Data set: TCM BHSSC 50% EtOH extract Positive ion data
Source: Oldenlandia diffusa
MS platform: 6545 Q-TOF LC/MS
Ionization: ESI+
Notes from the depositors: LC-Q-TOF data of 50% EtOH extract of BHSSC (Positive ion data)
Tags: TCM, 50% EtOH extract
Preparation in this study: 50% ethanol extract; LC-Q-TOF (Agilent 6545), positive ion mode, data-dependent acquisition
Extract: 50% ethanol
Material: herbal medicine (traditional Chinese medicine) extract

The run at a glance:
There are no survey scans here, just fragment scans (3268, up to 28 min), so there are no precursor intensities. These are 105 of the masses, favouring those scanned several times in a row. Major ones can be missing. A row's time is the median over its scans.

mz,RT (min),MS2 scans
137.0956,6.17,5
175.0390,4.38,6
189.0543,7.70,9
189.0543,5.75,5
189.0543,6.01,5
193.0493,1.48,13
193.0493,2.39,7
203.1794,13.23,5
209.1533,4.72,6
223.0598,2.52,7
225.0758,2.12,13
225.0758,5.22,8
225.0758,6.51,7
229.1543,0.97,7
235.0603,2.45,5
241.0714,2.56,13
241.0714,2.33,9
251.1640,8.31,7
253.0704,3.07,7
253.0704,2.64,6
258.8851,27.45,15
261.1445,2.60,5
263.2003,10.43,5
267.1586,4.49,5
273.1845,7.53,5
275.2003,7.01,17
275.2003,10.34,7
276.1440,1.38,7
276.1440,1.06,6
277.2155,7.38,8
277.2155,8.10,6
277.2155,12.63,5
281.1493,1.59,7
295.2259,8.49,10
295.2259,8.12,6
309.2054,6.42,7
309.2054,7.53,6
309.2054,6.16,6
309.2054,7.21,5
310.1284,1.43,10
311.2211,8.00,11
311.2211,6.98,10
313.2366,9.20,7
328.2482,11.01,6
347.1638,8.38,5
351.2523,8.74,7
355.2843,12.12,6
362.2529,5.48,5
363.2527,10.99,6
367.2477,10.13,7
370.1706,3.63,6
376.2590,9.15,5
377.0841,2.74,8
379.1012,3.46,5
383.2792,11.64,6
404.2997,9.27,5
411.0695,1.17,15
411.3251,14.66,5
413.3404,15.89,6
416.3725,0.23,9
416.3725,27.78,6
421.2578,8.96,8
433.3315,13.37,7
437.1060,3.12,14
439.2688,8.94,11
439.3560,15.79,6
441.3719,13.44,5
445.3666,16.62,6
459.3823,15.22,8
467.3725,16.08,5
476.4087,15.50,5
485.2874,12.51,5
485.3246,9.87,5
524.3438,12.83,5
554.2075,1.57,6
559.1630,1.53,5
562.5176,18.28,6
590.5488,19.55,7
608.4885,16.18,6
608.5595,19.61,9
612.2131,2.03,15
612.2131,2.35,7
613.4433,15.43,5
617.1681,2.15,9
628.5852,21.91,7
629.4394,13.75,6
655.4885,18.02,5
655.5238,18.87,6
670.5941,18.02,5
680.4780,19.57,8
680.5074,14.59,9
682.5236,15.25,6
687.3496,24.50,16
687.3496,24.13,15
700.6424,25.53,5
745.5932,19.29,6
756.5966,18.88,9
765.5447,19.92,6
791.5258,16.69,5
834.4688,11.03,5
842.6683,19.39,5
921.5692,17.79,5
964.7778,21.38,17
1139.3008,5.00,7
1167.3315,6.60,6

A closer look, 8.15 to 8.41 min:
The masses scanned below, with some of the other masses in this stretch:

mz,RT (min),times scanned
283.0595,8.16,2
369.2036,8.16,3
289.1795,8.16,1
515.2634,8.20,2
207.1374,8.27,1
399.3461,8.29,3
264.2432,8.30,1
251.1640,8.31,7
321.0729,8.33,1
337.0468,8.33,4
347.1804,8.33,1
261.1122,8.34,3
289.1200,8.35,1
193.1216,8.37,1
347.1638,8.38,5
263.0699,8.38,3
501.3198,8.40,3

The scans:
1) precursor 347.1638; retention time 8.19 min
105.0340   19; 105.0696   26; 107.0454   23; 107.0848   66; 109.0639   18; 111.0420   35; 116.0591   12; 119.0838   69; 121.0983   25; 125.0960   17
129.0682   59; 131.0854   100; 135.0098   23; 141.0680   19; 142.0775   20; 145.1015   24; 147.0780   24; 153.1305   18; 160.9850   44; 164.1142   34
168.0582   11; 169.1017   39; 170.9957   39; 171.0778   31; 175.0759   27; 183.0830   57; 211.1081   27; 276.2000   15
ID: Fragments with one fitting formula: 131.0854 C10H11+, 125.0960 C8H13O+, 109.0639 C7H9O+, 107.0848 C8H11+, 105.0696 C8H9+.

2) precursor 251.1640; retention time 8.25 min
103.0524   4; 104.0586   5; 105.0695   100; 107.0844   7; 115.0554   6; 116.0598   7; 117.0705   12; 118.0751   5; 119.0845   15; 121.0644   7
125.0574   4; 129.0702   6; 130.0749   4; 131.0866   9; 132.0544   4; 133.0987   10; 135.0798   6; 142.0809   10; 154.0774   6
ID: Best ion formula, uncertain: C15H23O3+. Another ion of the same compound would help confirm this. (p = 0.88).
Annotated peaks:
105.0695 C8H9+
107.0844 C8H11+
119.0845 C9H11+
121.0644 C8H9O+
129.0702 C10H9+
135.0798 C9H11O+

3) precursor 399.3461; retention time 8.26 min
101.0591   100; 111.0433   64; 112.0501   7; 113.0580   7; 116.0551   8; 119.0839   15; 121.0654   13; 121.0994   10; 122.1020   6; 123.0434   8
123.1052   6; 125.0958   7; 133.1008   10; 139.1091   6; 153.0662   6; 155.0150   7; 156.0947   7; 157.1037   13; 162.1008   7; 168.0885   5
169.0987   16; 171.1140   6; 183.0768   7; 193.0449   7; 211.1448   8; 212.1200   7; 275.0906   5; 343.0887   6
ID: Ion C24H47O4+, likely [M+H]+ of C24H46O4; structure open. (p = 0.82). Likely class: Fatty Acyls.
Candidates for C24H46O4 [M+H]+, with the chance of each:
bis(7-methyloctyl) hexanedioate, CC(C)CCCCCCOC(=O)CCCCC(=O)OCCCCCCC(C)C, p=0.13
6-octadecoxy-6-oxohexanoic acid, CCCCCCCCCCCCCCCCCCOC(=O)CCCCC(=O)O, p=0.06
dinonyl hexanedioate, CCCCCCCCCOC(=O)CCCCC(=O)OCCCCCCCCC, p=0.05
6-O-decyl 1-O-octyl hexanedioate, CCCCCCCCCCOC(=O)CCCCC(=O)OCCCCCCCC, p=0.04
6-(16-methylheptadecoxy)-6-oxohexanoic acid, CC(C)CCCCCCCCCCCCCCCOC(=O)CCCCC(=O)O, p=0.03
none of these, p=0.69
Annotated peaks:
101.0591 C5H9O2+
111.0433 C6H7O2+
123.0434 C7H7O2+
125.0958 C8H13O+

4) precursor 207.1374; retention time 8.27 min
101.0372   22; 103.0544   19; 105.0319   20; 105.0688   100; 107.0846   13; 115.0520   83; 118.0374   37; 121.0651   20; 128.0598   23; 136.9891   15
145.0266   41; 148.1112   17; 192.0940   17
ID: Ion C13H19O2+, likely [M+H]+ of C13H18O2; structure open. Some main peaks are unassigned, so the spectrum may be mixed.

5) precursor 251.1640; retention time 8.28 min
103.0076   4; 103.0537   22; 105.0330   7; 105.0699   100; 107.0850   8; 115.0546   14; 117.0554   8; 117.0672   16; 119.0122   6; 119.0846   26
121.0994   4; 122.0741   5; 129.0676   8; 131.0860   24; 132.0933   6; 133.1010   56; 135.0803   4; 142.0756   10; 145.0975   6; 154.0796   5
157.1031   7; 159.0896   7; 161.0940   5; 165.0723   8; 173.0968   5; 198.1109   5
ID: Ion C15H23O3+, likely [M+H]+ of C15H22O3; structure open. (p = 0.81).
Annotated peaks:
103.0537 C8H7+
105.0330 C7H5O+
105.0699 C8H9+
107.0850 C8H11+
115.0546 C9H7+
119.0846 C9H11+
135.0803 C9H11O+

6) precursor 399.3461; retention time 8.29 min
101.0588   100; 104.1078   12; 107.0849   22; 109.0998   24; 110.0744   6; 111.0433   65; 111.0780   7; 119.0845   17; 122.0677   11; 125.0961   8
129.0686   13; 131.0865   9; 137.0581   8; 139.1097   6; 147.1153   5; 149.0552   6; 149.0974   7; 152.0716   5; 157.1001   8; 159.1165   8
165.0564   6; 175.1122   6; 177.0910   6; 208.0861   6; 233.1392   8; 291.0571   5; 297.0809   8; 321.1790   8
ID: Ion C24H47O4+, likely [M+H]+ of C24H46O4; structure open. (p = 0.80).
Annotated peaks:
101.0588 C5H9O2+
107.0849 C8H11+
109.0998 C8H13+
111.0433 C6H7O2+
119.0845 C9H11+
125.0961 C8H13O+
129.0686 C10H9+
137.0581 C8H9O2+
147.1153 C11H15+
157.1001 C12H13+
159.1165 C12H15+

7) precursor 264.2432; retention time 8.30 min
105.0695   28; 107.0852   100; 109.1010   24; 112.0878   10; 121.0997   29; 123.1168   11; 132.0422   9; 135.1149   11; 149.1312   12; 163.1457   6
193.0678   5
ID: Ranked ion formulas (unconfirmed): C16H30N3+, score 0.22. Fragments with one fitting formula: 149.1312 C11H17+, 123.1168 C9H15+, 109.1010 C8H13+, 107.0852 C8H11+, 105.0695 C8H9+.

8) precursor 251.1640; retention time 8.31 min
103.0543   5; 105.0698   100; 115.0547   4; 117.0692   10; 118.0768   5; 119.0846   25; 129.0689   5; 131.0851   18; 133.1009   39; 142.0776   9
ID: Ion C15H23O3+, likely [M+H]+ of C15H22O3; structure open. (p = 0.84).
Annotated peaks:
103.0543 C8H7+
105.0698 C8H9+
117.0692 C9H9+
119.0846 C9H11+
129.0689 C10H9+
131.0851 C10H11+

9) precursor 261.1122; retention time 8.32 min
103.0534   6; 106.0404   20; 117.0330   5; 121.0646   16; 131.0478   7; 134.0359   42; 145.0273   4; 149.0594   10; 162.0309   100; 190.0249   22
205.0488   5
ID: Ion C15H17O4+, likely [M+H]+ of C15H16O4; structure open. (p = 0.98). Likely class: Coumarins and derivatives.
Annotated peaks:
103.0534 C8H7+
106.0404 C7H6O+•
117.0330 C8H5O+
121.0646 C8H9O+
131.0478 C9H7O+
134.0359 C8H6O2+•
145.0273 C9H5O2+
149.0594 C9H9O2+
162.0309 C9H6O3+•
190.0249 C10H6O4+•
205.0488 C11H9O4+

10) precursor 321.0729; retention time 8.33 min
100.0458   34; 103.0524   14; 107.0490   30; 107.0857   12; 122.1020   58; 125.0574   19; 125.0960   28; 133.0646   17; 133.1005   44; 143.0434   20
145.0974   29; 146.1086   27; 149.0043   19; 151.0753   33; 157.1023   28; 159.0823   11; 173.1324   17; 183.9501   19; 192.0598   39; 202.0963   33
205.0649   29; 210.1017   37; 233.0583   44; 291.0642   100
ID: Fragments with one fitting formula: 125.0960 C8H13O+, 107.0490 C7H7O+.

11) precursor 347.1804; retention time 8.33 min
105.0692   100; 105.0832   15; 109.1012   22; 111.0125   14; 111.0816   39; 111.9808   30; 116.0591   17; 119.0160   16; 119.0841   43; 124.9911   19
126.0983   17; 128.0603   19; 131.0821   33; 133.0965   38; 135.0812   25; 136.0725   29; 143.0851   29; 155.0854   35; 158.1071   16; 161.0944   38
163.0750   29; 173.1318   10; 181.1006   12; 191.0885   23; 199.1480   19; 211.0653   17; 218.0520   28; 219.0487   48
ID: Fragments with one fitting formula: 173.1318 C13H17+, 143.0851 C11H11+, 109.1012 C8H13+, 105.0692 C8H9+.

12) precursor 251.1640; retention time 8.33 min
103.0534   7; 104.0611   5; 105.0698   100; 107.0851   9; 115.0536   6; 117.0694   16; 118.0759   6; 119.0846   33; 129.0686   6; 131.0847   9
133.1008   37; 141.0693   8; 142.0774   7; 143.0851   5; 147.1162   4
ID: Ion C15H23O3+, likely [M+H]+ of C15H22O3; structure open. (p = 0.84).
Annotated peaks:
103.0534 C8H7+
105.0698 C8H9+
107.0851 C8H11+
115.0536 C9H7+
117.0694 C9H9+
119.0846 C9H11+
129.0686 C10H9+
131.0847 C10H11+
147.1162 C11H15+

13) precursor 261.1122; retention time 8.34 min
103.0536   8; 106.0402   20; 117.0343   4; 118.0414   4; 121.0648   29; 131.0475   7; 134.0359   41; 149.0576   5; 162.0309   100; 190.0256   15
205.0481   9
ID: Ion C15H17O4+, likely [M+H]+ of C15H16O4; structure open. (p = 0.98).
Annotated peaks:
103.0536 C8H7+
106.0402 C7H6O+•
121.0648 C8H9O+
131.0475 C9H7O+
134.0359 C8H6O2+•
162.0309 C9H6O3+•
190.0256 C10H6O4+•
205.0481 C11H9O4+

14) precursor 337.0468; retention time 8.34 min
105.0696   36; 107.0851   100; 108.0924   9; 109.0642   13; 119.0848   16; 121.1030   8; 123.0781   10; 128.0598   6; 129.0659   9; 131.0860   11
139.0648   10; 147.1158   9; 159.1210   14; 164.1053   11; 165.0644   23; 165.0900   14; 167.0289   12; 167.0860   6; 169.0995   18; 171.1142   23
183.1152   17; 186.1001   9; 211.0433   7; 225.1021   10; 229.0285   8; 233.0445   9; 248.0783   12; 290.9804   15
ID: Fragments with one fitting formula: 119.0848 C9H11+, 109.0642 C7H9O+, 107.0851 C8H11+, 105.0696 C8H9+.

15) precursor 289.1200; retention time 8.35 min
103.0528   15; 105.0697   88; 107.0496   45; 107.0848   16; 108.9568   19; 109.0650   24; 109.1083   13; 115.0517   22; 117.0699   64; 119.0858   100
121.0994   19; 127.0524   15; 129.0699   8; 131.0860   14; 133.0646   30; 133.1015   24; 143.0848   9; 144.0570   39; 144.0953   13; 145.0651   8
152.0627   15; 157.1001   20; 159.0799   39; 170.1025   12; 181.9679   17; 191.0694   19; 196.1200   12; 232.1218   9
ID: Elutes with scan 5, and the two masses fit one molecule, C15H22O3, as [M+H]+ there and [M+K]+ here. The ion is then C15H22KO3+.
Annotated peaks:
103.0528 C8H7+
105.0697 C8H9+
107.0848 C8H11+
109.0650 C7H9O+
117.0699 C9H9+
119.0858 C9H11+
129.0699 C10H9+
133.0646 C9H9O+
143.0848 C11H11+
144.0570 C10H8O+•
157.1001 C12H13+
159.0799 C11H11O+

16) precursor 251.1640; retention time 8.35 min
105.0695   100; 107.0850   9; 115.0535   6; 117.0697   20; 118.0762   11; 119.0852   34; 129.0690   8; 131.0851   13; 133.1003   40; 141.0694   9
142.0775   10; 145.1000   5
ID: Ion C15H23O3+, likely [M+H]+ of C15H22O3; structure open. (p = 0.84).
Annotated peaks:
105.0695 C8H9+
107.0850 C8H11+
115.0535 C9H7+
117.0697 C9H9+
118.0762 C9H10+•
119.0852 C9H11+
129.0690 C10H9+
131.0851 C10H11+
145.1000 C11H13+

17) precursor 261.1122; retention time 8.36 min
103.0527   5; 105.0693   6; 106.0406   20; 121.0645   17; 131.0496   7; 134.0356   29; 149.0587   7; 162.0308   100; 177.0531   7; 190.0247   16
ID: Ion C15H17O4+, likely [M+H]+ of C15H16O4; structure open. (p = 0.98). Likely class: Coumarins and derivatives.
Annotated peaks:
103.0527 C8H7+
105.0693 C8H9+
106.0406 C7H6O+•
121.0645 C8H9O+
134.0356 C8H6O2+•
149.0587 C9H9O2+
162.0308 C9H6O3+•
177.0531 C10H9O3+
190.0247 C10H6O4+•

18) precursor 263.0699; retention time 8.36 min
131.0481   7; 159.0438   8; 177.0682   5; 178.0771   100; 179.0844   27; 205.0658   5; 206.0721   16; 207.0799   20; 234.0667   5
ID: Level 3: related to the [M+H]+ ion of Tanshinone I, Cc1coc2c1C(=O)C(=O)c1c-2ccc2c(C)cccc12, with -CH2 (-14.0157 Da). Ion C17H11O3+, neutral C17H10O3. Treat the relationship as a lead only.
Annotated peaks:
177.0682 C14H9+
178.0771 C14H10+•
179.0844 C14H11+
206.0721 C15H10O+•
207.0799 C15H11O+

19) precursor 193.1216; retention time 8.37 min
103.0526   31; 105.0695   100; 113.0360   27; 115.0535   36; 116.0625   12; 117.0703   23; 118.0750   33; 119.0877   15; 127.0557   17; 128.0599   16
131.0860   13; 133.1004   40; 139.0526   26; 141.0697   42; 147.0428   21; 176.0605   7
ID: The ion is C12H17O2+.

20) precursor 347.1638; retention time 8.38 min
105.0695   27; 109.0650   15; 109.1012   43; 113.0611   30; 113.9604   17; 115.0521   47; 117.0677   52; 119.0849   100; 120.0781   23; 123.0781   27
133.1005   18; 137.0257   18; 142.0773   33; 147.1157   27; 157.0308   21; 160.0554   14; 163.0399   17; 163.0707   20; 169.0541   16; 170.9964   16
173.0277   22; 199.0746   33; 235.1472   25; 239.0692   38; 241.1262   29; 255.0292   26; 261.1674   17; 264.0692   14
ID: Fragments with one fitting formula: 147.1157 C11H15+, 119.0849 C9H11+, 109.1012 C8H13+, 105.0695 C8H9+.

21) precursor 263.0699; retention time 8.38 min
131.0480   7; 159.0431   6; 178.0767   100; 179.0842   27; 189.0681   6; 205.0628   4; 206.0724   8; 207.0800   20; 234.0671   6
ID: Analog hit: Tanshinone I | Cc1coc2c1C(=O)C(=O)c1c-2ccc2c(C)cccc12 | [M+H]+ | delta -14.0157 | -CH2. So [M+H]+ of C17H10O3. The scaffold is a hypothesis.
Annotated peaks:
178.0767 C14H10+•
179.0842 C14H11+
189.0681 C15H9+
205.0628 C15H9O+
207.0800 C15H11O+

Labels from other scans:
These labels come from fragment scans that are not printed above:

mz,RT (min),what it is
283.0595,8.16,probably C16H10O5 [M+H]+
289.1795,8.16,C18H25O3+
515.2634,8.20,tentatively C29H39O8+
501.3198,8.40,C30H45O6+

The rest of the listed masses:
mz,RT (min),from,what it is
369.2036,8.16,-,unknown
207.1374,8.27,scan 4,probably C13H18O2 [M+H]+ (the spectrum may be mixed)
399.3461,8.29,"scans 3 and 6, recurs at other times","probably C24H46O4 [M+H]+ (perhaps background, or a peak's tail)"
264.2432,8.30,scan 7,unknown
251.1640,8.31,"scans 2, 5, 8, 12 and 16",probably C15H22O3 [M+H]+
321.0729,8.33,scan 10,unknown
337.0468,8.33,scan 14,unknown
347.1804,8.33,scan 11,unknown
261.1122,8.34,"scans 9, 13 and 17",probably C15H16O4 [M+H]+
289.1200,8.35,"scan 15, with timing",probably [M+K]+ of the molecule that gives 251.1640 (C15H22O3)
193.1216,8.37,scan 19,probably C12H17O2+
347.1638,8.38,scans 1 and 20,unknown
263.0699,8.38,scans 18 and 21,probably C17H10O3 [M+H]+

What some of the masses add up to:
- At 8.31 min, 2 masses probably come from one molecule, C15H22O3: 251.1640 [M+H]+ and 289.1200 [M+K]+.